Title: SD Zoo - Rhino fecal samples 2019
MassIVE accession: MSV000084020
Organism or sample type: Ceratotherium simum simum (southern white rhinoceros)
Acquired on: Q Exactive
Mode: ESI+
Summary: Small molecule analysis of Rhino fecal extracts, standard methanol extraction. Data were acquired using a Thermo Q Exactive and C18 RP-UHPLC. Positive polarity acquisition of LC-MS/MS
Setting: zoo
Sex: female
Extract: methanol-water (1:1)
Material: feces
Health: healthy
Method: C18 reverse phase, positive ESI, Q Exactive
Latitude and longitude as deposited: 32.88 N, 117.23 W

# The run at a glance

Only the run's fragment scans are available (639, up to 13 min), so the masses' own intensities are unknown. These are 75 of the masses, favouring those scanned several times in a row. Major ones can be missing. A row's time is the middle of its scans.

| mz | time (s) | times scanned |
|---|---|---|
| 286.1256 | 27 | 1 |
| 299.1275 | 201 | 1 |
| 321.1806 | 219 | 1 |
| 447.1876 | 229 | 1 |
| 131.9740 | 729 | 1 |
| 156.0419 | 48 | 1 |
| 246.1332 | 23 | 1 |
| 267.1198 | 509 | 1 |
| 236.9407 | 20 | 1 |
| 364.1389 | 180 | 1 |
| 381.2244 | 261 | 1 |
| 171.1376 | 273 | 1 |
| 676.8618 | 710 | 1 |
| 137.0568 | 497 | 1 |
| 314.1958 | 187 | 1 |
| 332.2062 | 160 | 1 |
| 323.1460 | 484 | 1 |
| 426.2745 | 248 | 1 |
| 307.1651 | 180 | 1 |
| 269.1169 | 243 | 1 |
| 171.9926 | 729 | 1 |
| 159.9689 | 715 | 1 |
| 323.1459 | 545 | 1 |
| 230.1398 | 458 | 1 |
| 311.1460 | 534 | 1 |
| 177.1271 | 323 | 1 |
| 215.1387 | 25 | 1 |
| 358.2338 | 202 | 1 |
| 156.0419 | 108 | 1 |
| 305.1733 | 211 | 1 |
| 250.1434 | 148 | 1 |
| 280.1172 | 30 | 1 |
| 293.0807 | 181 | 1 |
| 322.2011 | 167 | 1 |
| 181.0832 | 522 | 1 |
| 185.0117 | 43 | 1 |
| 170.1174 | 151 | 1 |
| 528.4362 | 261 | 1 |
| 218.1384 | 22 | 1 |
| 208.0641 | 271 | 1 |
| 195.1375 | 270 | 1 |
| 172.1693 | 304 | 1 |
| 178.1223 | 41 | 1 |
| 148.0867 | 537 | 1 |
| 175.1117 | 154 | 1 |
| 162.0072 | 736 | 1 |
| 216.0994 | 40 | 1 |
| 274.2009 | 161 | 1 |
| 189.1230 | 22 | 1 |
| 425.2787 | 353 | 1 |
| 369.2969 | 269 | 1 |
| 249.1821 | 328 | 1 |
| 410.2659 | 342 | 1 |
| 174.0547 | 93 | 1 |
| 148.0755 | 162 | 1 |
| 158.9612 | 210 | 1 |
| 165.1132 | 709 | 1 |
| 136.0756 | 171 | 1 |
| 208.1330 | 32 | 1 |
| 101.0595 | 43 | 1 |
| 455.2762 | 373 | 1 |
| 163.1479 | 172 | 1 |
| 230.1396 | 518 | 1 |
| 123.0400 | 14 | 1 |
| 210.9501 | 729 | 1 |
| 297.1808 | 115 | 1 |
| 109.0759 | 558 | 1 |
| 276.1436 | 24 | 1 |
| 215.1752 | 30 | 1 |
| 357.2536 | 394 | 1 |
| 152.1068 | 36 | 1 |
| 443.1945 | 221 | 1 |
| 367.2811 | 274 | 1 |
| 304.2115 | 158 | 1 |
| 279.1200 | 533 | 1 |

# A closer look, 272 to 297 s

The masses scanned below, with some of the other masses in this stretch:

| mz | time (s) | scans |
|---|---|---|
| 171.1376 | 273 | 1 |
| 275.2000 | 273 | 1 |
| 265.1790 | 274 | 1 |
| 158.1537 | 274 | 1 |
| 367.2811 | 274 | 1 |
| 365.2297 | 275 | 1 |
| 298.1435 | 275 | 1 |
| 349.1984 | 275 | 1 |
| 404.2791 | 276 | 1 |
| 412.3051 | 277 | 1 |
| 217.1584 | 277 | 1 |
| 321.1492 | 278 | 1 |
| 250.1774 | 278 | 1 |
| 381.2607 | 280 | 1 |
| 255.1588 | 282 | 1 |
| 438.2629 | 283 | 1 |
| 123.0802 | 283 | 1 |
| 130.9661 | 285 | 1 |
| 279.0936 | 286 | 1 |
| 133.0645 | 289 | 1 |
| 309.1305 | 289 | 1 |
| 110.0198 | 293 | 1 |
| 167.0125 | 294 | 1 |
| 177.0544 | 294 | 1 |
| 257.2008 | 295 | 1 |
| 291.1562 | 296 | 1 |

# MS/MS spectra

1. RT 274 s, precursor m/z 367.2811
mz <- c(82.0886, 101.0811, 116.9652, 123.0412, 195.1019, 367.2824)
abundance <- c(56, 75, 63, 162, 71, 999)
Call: Ion formula probably C20H40NaO4+.

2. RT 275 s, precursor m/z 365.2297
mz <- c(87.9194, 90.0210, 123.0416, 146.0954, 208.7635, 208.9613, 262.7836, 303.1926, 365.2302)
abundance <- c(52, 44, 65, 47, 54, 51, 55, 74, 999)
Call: Ion formula probably C19H34NaO5+. A better scan would help confirm this.

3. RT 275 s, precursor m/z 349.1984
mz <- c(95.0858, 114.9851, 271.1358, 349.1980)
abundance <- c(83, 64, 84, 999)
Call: Ion formula probably C18H30NaO5+. A better scan would help confirm this.

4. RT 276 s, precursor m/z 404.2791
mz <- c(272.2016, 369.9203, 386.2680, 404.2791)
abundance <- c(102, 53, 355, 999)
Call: Ion formula probably C24H38NO4+.
Fragment ions:
- 404.2791 = C24H38NO4+ precursor
- 386.2680 = C24H36NO3+ (H2O lost)
- 272.2016 = C18H26NO+

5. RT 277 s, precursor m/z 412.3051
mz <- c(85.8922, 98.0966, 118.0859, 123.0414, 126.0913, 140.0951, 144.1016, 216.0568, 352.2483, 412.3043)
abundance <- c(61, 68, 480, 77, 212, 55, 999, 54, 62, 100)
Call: C23H42NO5+; most likely C23H41NO5 as [M+H]+. No structure assigned. A better scan would help confirm this.
Fragment ions:
- 412.3043 = C23H42NO5+ precursor
- 352.2483 = C20H34NO4+ (C3H8O lost)
- 144.1016 = C7H14NO2+
- 126.0913 = C7H12NO+
- 118.0859 = C5H12NO2+
- 98.0966 = C6H12N+

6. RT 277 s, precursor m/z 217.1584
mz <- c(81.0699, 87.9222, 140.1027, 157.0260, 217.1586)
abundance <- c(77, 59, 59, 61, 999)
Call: The ion is C15H21O+.

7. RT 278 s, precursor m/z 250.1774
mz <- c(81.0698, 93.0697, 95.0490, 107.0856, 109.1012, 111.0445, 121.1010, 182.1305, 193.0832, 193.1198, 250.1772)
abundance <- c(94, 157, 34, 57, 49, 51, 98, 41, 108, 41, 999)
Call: [M+Na]+ of C13H25NO2; a weak lead is 13-aminotridec-8-enoic acid, NCCCCC=CCCCCCCC(=O)O or something close to it. Class: Fatty Acyls. This ion alone may not settle the call.
Fragment ions:
- 250.1772 = C13H25NNaO2+ precursor
- 193.1198 = C10H18NaO2+ (C3H7N lost)
- 121.1010 = C9H13+
- 111.0445 = C6H7O2+
- 109.1012 = C8H13+
- 107.0856 = C8H11+
- 95.0490 = C6H7O+
- 93.0697 = C7H9+
- 81.0698 = C6H9+

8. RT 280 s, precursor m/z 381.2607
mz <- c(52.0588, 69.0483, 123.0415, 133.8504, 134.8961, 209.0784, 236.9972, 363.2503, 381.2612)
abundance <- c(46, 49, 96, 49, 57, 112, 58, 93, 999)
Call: Ion formula probably C20H38NaO5+. A better scan would help confirm this.
Fragment ions:
- 381.2612 = C20H38NaO5+ precursor
- 363.2503 = C20H36NaO4+ (H2O lost)
- 209.0784 = C9H14NaO4+
- 123.0415 = C5H8NaO2+

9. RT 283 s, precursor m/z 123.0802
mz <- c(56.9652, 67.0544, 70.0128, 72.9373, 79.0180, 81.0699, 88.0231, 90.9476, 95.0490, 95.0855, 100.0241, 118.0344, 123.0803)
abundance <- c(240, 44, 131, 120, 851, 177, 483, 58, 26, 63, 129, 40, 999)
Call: C8H11O+; most likely C8H10O as [M+H]+. No structure assigned.

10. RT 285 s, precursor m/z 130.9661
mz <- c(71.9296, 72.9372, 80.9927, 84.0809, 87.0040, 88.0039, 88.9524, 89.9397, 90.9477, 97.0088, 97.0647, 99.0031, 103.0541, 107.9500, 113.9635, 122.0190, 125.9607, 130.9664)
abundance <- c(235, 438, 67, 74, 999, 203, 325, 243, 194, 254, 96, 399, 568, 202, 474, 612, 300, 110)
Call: Likely iron adduct ion: FeC2H5NO2+.

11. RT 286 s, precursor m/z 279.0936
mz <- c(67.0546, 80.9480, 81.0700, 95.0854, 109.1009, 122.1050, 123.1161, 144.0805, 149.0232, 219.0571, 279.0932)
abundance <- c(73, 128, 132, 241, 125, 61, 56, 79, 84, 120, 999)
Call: The ion is C18H16OP+.

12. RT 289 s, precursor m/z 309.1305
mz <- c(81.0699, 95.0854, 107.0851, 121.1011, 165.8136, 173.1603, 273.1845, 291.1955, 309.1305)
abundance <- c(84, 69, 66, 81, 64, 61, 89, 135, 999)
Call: Ion formula probably C14H22NaO6+. A better scan would help confirm this.

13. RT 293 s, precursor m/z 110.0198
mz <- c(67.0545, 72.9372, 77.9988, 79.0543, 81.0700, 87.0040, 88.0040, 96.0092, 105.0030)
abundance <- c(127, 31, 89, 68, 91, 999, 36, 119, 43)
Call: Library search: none. No confident formula.

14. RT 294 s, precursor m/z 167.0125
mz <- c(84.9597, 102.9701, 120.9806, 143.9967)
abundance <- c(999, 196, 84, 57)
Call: Reads as inorganic or metal-containing ion.

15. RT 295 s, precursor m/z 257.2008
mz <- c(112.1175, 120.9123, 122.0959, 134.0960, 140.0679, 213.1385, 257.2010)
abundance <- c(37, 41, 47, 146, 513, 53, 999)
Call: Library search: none. No confident formula. Fragments with one fitting formula: 134.0960 C9H12N+, 122.0959 C8H12N+.

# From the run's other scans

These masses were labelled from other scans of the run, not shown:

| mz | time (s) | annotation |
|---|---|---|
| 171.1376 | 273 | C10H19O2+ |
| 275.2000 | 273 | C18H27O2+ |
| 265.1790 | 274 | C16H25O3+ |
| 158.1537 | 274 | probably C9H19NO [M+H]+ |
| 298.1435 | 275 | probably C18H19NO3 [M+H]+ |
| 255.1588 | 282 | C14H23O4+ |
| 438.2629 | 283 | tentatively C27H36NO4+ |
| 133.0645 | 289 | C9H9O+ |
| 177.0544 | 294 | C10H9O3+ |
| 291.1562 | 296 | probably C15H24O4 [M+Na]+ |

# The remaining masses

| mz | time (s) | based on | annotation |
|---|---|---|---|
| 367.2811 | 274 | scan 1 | tentatively C20H40NaO4+ |
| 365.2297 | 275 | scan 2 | tentatively C19H34NaO5+ |
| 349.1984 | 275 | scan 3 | tentatively C18H30NaO5+ |
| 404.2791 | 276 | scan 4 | tentatively C24H38NO4+ |
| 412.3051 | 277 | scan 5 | probably C23H41NO5 [M+H]+ |
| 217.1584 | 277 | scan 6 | probably C15H21O+ |
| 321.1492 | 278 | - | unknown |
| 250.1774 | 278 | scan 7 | tentatively 13-aminotridec-8-enoic acid or an isomer, C13H25NO2 [M+Na]+ |
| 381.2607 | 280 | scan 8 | tentatively C20H38NaO5+ |
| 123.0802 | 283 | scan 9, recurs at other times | probably C8H10O [M+H]+ (perhaps background, or a peak's tail) |
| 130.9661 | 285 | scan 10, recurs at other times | probably an iron adduct ion (perhaps background, or a peak's tail) |
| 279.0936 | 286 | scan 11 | probably C18H16OP+ |
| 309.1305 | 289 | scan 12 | tentatively C14H22NaO6+ |
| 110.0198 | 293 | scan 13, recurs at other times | unknown (perhaps background, or a peak's tail) |
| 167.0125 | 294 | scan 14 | probably an inorganic or metal-containing ion |
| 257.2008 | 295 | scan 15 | unknown |